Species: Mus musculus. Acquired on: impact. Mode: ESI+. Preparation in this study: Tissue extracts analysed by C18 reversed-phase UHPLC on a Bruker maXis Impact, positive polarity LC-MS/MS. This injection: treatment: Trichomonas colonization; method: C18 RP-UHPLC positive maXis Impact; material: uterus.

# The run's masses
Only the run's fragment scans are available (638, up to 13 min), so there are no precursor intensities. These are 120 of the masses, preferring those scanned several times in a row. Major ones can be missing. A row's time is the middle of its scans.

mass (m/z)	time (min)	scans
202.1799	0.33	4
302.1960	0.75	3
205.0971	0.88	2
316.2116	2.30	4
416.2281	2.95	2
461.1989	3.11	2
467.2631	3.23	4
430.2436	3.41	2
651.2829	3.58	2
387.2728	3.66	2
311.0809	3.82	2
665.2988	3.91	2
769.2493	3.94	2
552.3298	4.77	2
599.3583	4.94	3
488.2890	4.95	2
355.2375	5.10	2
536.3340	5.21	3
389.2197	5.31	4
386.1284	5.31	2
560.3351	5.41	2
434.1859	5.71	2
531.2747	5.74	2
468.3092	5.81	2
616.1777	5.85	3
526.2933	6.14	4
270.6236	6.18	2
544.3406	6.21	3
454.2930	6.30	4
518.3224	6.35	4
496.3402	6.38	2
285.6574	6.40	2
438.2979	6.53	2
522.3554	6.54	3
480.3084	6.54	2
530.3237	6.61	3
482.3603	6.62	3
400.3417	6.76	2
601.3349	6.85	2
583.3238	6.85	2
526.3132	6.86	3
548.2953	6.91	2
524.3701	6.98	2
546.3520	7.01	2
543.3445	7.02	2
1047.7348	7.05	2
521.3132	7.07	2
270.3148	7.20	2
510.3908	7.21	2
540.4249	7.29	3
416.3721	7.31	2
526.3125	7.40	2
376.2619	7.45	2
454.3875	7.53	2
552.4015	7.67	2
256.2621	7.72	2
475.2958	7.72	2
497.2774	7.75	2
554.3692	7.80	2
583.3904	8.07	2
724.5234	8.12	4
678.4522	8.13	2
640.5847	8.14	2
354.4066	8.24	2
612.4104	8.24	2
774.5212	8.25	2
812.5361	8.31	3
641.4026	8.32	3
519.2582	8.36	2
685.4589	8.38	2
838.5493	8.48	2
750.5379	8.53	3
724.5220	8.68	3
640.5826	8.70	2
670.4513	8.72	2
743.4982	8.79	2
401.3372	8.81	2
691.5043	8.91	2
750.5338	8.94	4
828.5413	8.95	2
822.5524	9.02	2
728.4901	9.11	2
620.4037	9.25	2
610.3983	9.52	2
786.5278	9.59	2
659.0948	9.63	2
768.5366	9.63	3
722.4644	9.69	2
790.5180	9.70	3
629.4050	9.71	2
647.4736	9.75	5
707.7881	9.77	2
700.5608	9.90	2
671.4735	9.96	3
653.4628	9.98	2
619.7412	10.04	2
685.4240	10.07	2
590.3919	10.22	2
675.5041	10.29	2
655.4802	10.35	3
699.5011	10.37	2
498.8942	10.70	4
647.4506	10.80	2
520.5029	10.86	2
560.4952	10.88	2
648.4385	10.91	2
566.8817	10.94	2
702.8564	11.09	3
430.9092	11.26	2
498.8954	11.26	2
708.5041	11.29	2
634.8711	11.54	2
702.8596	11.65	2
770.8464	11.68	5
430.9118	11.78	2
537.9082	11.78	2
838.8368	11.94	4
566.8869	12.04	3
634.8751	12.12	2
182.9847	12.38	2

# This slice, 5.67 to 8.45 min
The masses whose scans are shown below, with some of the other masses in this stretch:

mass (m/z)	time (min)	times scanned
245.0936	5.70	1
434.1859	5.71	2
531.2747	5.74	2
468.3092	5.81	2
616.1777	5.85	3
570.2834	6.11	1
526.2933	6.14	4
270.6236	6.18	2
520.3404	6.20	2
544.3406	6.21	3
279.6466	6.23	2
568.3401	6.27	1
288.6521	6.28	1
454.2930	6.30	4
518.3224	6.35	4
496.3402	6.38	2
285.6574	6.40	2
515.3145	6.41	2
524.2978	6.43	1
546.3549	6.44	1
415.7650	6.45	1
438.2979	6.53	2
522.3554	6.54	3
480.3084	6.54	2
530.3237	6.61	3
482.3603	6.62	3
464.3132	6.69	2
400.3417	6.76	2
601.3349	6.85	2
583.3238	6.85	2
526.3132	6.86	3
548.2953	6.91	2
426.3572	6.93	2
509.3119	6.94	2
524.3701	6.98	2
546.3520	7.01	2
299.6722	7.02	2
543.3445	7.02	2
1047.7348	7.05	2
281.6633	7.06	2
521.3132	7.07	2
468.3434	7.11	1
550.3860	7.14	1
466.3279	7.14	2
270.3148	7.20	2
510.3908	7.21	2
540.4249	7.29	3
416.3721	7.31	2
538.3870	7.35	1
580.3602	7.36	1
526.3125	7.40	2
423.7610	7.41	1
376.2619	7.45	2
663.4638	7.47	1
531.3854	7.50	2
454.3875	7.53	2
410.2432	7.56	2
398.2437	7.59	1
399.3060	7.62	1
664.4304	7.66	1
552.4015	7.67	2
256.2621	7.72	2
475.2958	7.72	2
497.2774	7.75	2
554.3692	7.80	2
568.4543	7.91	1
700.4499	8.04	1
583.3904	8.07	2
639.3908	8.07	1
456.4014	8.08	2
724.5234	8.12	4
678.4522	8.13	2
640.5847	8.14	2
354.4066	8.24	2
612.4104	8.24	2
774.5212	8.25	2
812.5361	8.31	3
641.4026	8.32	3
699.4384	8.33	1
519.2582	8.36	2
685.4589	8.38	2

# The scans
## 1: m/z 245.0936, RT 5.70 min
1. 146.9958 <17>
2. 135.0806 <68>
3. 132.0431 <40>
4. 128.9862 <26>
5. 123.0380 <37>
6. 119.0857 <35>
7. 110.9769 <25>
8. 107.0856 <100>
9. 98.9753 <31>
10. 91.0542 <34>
Low-mass fragments fit 135.0806 C9H11O+, 119.0857 C9H11+, 107.0856 C8H11+, 91.0542 C7H7+. Commonly read as 91.0542 (benzyl or tropylium), though other structures fit.

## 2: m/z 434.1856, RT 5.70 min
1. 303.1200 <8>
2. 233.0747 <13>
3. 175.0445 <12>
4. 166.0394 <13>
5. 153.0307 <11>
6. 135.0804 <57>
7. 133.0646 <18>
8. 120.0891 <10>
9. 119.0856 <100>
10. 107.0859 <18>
Low-mass fragments fit 119.0856 C9H11+, 107.0859 C8H11+.

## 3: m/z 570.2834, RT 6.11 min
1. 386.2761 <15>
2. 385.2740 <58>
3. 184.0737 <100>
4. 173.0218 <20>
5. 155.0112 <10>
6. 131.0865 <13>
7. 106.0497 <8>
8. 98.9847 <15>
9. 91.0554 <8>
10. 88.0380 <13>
Probably LPS 22:6, C28H44NO9P, as [M+H]+.
Fragment ions:
m/z 385.2740 C25H37O3+
m/z 173.0218 C3H10O6P+
m/z 155.0112 C3H8O5P+
m/z 106.0497 C3H8NO3+
m/z 98.9847 H4O4P+

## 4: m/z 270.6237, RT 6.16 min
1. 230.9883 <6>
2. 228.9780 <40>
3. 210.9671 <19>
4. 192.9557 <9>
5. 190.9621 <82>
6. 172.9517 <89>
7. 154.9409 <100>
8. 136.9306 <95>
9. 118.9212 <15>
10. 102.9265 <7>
Likely inorganic or metal-containing ion.

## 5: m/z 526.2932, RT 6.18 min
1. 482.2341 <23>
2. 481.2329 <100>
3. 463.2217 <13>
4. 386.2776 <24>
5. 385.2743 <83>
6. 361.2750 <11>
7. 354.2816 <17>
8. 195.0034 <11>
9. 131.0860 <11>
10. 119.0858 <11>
Ion formula probably C27H45NO7P+. Class: Glycerophospholipids.
Fragment ions:
m/z 481.2329 C25H38O7P+
m/z 463.2217 C25H36O6P+
m/z 385.2743 C25H37O3+
m/z 361.2750 C23H37O3+
m/z 131.0860 C10H11+
m/z 119.0858 C9H11+

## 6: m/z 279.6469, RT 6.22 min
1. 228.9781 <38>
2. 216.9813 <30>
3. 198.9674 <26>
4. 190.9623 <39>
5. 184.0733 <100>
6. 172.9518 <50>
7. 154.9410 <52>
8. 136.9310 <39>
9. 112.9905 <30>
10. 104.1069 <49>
No confident match or formula.

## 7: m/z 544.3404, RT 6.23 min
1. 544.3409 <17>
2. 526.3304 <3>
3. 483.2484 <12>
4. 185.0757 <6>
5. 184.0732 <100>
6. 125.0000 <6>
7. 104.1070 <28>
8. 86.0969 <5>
Probably LPC 20:4, C28H50NO7P, as [M+H]+.
Fragment ions:
m/z 544.3409 C28H51NO7P+ precursor
m/z 125.0000 C2H6O4P+
m/z 104.1070 C5H14NO+
m/z 86.0969 C5H12N+

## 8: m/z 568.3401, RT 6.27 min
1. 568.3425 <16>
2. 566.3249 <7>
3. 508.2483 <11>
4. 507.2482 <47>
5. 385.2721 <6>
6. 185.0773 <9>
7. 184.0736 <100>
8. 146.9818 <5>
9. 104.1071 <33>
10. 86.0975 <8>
Probably LPC 22:6, C30H50NO7P, as [M+H]+.
Fragment ions:
m/z 568.3425 C30H51NO7P+ precursor
m/z 104.1071 C5H14NO+

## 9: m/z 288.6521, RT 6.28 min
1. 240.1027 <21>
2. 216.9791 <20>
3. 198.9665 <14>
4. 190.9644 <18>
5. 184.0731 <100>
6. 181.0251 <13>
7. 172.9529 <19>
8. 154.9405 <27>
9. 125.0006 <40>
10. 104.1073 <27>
Unknown.

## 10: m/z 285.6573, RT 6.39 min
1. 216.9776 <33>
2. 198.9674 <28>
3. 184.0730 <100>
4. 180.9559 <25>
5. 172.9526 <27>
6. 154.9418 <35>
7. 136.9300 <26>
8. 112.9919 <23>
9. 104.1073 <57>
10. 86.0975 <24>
Likely inorganic or metal-containing ion. This scan alone may not settle the call.

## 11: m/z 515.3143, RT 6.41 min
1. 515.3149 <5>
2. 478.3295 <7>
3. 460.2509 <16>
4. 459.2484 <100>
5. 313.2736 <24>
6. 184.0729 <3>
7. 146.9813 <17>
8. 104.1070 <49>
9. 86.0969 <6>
Low-mass fragments fit 104.1070 C5H14NO+, 86.0969 C5H12N+. Commonly read as 104.1070 (choline), though other structures fit.

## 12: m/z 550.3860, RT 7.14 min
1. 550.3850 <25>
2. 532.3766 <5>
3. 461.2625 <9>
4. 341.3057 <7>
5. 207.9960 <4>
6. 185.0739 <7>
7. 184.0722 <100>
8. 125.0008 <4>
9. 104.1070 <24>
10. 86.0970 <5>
lysophosphatidylcholine; LPC 20:1; C28H56NO7P; [M+H]+.
Fragment ions:
m/z 550.3850 C28H57NO7P+ precursor
m/z 532.3766 C28H55NO6P+
m/z 341.3057 C21H41O3+
m/z 104.1070 C5H14NO+
m/z 86.0970 C5H12N+

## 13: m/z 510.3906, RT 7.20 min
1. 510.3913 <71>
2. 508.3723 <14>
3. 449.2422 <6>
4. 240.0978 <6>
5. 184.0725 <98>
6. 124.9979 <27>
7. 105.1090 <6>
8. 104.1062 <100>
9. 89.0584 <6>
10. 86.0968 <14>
C26H56NO6P, [M+H]+: LPC O-18:0 or an isomer (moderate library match). The spectrum gives chain length, not branching or attachment site.
Fragment ions:
m/z 510.3913 C26H57NO6P+ precursor
m/z 240.0978 C8H19NO5P+
m/z 104.1062 C5H14NO+

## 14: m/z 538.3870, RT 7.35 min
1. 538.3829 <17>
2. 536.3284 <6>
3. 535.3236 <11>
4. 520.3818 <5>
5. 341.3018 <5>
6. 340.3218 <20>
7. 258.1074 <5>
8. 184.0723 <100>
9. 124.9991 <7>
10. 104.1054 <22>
Probably LPC 19:0, C27H56NO7P, as [M+H]+. This scan alone may not settle the call.
Fragment ions:
m/z 538.3829 C27H57NO7P+ precursor
m/z 340.3218 C21H42NO2+
m/z 124.9991 C2H6O4P+

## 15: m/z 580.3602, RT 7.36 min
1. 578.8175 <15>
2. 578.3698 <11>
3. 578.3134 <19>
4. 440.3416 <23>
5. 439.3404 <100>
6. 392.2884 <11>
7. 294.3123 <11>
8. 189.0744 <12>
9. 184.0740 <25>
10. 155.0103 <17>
The ion is C28H55NO9P+. Class: Glycerophospholipids.
Fragment ions:
m/z 439.3404 C26H47O5+
m/z 189.0744 C8H13O5+
m/z 155.0103 C3H8O5P+

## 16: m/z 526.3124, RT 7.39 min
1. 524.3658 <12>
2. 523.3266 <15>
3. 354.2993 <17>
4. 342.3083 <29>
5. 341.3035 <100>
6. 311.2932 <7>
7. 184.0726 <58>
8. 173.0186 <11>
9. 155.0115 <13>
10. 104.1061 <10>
A weak lead: LPS 18:0, C24H48NO9P, [M+H]+.
Fragment ions:
m/z 354.2993 C21H40NO3+
m/z 341.3035 C21H41O3+
m/z 311.2932 C20H39O2+
m/z 104.1061 C5H14NO+

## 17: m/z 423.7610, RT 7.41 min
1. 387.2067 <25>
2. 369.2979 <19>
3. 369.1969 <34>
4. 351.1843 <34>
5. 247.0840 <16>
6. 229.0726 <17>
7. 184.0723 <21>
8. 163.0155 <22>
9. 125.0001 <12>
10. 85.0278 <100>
Low-mass fragments fit 85.0278 C4H5O2+.

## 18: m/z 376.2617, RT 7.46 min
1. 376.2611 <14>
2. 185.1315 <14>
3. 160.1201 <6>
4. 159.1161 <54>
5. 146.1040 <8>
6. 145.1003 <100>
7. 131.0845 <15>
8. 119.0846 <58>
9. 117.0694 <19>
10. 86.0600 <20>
Ion formula probably C26H34NO+.
Fragment ions:
m/z 376.2611 C26H34NO+ precursor
m/z 185.1315 C14H17+
m/z 159.1161 C12H15+
m/z 145.1003 C11H13+
m/z 131.0845 C10H11+
m/z 119.0846 C9H11+
m/z 117.0694 C9H9+
m/z 86.0600 C4H8NO+

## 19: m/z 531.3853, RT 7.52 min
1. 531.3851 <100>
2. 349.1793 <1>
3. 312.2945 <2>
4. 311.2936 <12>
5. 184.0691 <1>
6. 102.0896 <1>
Ion formula probably C27H56NaO8+. Class: Organooxygen compounds. This ion alone may not settle the call.
Fragment ions:
m/z 531.3851 C27H56NaO8+ precursor
m/z 311.2936 C20H39O2+

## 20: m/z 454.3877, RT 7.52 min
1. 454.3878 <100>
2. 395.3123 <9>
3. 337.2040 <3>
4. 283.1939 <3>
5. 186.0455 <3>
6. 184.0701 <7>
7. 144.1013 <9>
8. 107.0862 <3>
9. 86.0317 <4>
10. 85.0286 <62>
Lipid: CAR 20:1 (C27H51NO4, [M+H]+). The chain is known only by its carbons and double bonds.
Fragment ions:
m/z 454.3878 C27H52NO4+ precursor
m/z 144.1013 C7H14NO2+
m/z 107.0862 C8H11+
m/z 85.0286 C4H5O2+

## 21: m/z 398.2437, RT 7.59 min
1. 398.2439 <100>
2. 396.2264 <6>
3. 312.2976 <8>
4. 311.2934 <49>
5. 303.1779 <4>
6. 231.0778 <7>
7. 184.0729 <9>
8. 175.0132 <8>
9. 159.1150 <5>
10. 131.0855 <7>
Ion formula probably C26H33NNaO+. This ion alone may not settle the call.

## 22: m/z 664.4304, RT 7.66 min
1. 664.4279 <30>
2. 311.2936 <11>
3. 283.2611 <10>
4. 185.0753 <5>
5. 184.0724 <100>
Level 4: C37H63NO7P+.
Fragment ions:
m/z 664.4279 C37H63NO7P+ precursor
m/z 311.2936 C20H39O2+
m/z 283.2611 C18H35O2+

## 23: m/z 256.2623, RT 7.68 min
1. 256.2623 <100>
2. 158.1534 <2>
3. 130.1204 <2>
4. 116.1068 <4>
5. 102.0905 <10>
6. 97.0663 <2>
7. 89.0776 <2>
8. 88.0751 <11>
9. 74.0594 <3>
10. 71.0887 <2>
Likely Palmitamide, CCCCCCCCCCCCCCCC(N)=O or a close isomer (C16H33NO, [M+H]+). Class: Fatty Acyls.
Fragment ions:
m/z 256.2623 C16H34NO+ precursor
m/z 158.1534 C9H20NO+
m/z 116.1068 C6H14NO+
m/z 102.0905 C5H12NO+
m/z 88.0751 C4H10NO+
m/z 74.0594 C3H8NO+

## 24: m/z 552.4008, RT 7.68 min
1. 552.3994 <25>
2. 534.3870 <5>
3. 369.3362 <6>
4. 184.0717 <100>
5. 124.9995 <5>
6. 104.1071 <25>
Lipid: LPC 20:0 (C28H58NO7P, [M+H]+).
Fragment ions:
m/z 552.3994 C28H59NO7P+ precursor
m/z 369.3362 C23H45O3+
m/z 124.9995 C2H6O4P+
m/z 104.1071 C5H14NO+

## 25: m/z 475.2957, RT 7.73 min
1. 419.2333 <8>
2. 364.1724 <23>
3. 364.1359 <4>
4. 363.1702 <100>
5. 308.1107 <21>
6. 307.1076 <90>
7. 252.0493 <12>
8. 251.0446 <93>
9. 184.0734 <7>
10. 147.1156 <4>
C28H44O4P+; most likely C28H43O4P as [M+H]+. No structure assigned. Class: Organic phosphoric acids and derivatives.
Fragment ions:
m/z 419.2333 C24H36O4P+
m/z 363.1702 C20H28O4P+
m/z 307.1076 C16H20O4P+
m/z 147.1156 C11H15+

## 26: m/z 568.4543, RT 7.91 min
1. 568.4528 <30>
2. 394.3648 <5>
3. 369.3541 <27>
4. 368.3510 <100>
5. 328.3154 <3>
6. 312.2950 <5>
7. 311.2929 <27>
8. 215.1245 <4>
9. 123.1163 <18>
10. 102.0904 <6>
C33H62NO6+; most likely C33H61NO6 as [M+H]+. No structure assigned.
Fragment ions:
m/z 568.4528 C33H62NO6+ precursor
m/z 368.3510 C23H46NO2+
m/z 311.2929 C20H39O2+
m/z 123.1163 C9H15+
m/z 102.0904 C5H12NO+
Possible structures for C33H61NO6 [M+H]+ (probability):
CCCCCCCCCCCCCCCCCC(=O)OCCN1C(C)(C)CC(OC(=O)CCC(=O)O)CC1(C)C (in silico): 21%
none of these: 79%

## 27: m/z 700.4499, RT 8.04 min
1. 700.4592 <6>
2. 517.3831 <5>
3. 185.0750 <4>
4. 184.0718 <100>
The ion is C35H68NNaO9P+. This scan alone may not settle the call.

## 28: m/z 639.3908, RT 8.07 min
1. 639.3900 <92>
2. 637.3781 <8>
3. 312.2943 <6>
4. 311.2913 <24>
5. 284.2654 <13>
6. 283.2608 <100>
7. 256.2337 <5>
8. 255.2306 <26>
Ion formula probably C36H56NaO8+. This scan alone may not settle the call.

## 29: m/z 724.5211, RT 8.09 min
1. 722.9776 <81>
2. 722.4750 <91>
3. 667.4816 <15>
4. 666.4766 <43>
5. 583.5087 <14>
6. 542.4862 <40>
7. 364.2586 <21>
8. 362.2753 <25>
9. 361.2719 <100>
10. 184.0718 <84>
The ion is C41H75NO7P+.

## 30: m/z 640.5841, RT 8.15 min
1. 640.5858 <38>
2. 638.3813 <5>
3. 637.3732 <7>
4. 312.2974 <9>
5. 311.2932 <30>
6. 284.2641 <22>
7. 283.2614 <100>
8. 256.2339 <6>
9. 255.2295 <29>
Ion formula probably C39H78NO5+.
Fragment ions:
m/z 640.5858 C39H78NO5+ precursor
m/z 311.2932 C20H39O2+
m/z 283.2614 C18H35O2+

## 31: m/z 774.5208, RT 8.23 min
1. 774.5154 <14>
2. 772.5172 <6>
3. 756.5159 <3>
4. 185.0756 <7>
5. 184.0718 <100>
Ion formula probably C41H77NO10P+.

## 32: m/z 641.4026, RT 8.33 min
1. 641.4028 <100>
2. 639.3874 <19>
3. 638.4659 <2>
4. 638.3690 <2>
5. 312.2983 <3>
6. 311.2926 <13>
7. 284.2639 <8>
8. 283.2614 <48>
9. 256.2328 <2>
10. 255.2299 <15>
Ion formula probably C36H58NaO8+. This scan alone may not settle the call.
Fragment ions:
m/z 641.4028 C36H58NaO8+ precursor
m/z 311.2926 C20H39O2+
m/z 283.2614 C18H35O2+
m/z 255.2299 C16H31O2+

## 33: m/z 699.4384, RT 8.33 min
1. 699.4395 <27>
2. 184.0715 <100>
No confident match or formula.

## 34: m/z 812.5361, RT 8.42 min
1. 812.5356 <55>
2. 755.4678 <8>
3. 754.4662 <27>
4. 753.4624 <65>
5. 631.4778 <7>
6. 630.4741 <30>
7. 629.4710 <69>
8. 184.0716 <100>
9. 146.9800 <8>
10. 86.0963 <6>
Ion formula probably C42H80NNaO10P+. Class: Glycerophospholipids.
Fragment ions:
m/z 812.5356 C42H80NNaO10P+ precursor
m/z 753.4624 C39H71NaO10P+
m/z 86.0963 C5H12N+

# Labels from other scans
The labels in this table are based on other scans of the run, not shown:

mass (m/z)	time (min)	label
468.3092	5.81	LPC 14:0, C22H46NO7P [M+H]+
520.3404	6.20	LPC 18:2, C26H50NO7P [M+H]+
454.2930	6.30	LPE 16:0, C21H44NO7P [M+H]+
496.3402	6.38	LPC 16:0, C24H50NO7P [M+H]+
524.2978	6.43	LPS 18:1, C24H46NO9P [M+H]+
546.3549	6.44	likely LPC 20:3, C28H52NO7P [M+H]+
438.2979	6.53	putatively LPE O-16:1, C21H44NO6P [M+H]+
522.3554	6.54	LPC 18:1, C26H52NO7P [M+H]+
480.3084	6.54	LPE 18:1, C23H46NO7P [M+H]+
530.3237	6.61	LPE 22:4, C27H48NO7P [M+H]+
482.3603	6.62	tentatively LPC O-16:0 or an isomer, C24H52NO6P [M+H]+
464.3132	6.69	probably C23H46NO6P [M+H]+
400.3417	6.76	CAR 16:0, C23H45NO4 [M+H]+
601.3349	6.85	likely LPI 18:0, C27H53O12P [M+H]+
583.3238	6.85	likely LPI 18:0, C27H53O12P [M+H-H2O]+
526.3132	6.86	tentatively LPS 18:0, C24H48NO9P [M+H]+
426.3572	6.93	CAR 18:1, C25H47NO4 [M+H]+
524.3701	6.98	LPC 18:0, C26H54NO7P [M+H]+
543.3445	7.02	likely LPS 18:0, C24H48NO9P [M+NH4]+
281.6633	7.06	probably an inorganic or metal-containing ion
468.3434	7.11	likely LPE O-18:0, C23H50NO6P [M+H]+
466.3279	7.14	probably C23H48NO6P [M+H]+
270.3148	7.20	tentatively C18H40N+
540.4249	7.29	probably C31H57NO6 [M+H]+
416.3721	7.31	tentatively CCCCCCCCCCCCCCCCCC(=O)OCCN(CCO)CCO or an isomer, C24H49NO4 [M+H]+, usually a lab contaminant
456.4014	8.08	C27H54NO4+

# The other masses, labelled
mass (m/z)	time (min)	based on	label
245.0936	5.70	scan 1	not assigned
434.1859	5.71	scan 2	not assigned
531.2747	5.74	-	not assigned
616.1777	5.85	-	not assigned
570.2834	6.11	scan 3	likely LPS 22:6, C28H44NO9P [M+H]+
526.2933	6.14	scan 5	tentatively C27H45NO7P+
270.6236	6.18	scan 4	probably an inorganic or metal-containing ion
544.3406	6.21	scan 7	likely LPC 20:4, C28H50NO7P [M+H]+
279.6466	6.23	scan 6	not assigned
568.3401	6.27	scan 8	likely LPC 22:6, C30H50NO7P [M+H]+
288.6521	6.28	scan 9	not assigned
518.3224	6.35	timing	probably [M+Na]+ of the molecule that gives 496.3402 (LPC 16:0)
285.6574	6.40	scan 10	probably an inorganic or metal-containing ion
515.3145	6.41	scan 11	not assigned
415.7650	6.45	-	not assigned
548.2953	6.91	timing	probably [M+Na]+ of the molecule that gives 526.3132 (tentatively LPS 18:0)
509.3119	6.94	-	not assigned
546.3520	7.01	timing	probably [M+Na]+ of the molecule that gives 524.3701 (LPC 18:0)
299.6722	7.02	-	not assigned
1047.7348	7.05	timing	probably [2M+H]+ of the molecule that gives 524.3701 (LPC 18:0)
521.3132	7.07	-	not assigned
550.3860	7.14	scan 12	LPC 20:1, C28H56NO7P [M+H]+
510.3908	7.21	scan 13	tentatively LPC O-18:0 or an isomer, C26H56NO6P [M+H]+
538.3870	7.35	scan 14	likely LPC 19:0, C27H56NO7P [M+H]+
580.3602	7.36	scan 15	C28H55NO9P+
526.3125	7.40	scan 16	tentatively LPS 18:0, C24H48NO9P [M+H]+
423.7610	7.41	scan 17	not assigned
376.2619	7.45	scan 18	tentatively C26H34NO+
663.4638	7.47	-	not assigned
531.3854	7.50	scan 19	tentatively C27H56NaO8+
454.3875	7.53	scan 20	CAR 20:1, C27H51NO4 [M+H]+
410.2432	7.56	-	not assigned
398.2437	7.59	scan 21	tentatively C26H33NNaO+
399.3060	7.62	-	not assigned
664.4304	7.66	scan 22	C37H63NO7P+
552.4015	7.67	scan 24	LPC 20:0, C28H58NO7P [M+H]+
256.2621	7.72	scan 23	likely Palmitamide or an isomer, C16H33NO [M+H]+, usually a lab contaminant
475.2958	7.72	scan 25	probably C28H43O4P [M+H]+
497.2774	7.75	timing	probably [M+Na]+ of the molecule that gives 475.2958 (C28H43O4P)
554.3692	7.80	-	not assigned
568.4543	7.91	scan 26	probably C33H61NO6 [M+H]+
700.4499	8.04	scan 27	probably C35H68NNaO9P+
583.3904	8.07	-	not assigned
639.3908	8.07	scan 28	tentatively C36H56NaO8+
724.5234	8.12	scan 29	probably C41H75NO7P+
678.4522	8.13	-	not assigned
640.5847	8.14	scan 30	tentatively C39H78NO5+
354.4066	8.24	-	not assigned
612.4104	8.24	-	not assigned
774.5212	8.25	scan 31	tentatively C41H77NO10P+
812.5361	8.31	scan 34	tentatively C42H80NNaO10P+
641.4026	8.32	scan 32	tentatively C36H58NaO8+
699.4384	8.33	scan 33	not assigned
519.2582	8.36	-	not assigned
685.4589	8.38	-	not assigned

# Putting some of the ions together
- At 6.38 min, 2 masses probably come from one molecule, LPC 16:0 (C24H50NO7P): 496.3402 [M+H]+ and 518.3224 [M+Na]+.
- At 6.86 min, 2 masses probably come from one molecule, tentatively LPS 18:0 (C24H48NO9P): 526.3132 [M+H]+ and 548.2953 [M+Na]+.
- At 6.98 min, 3 masses probably come from one molecule, LPC 18:0 (C26H54NO7P): 524.3701 [M+H]+, 546.3520 [M+Na]+ and 1047.7348 [2M+H]+.
- At 7.72 min, 2 masses probably come from one molecule, C28H43O4P: 475.2958 [M+H]+ and 497.2774 [M+Na]+.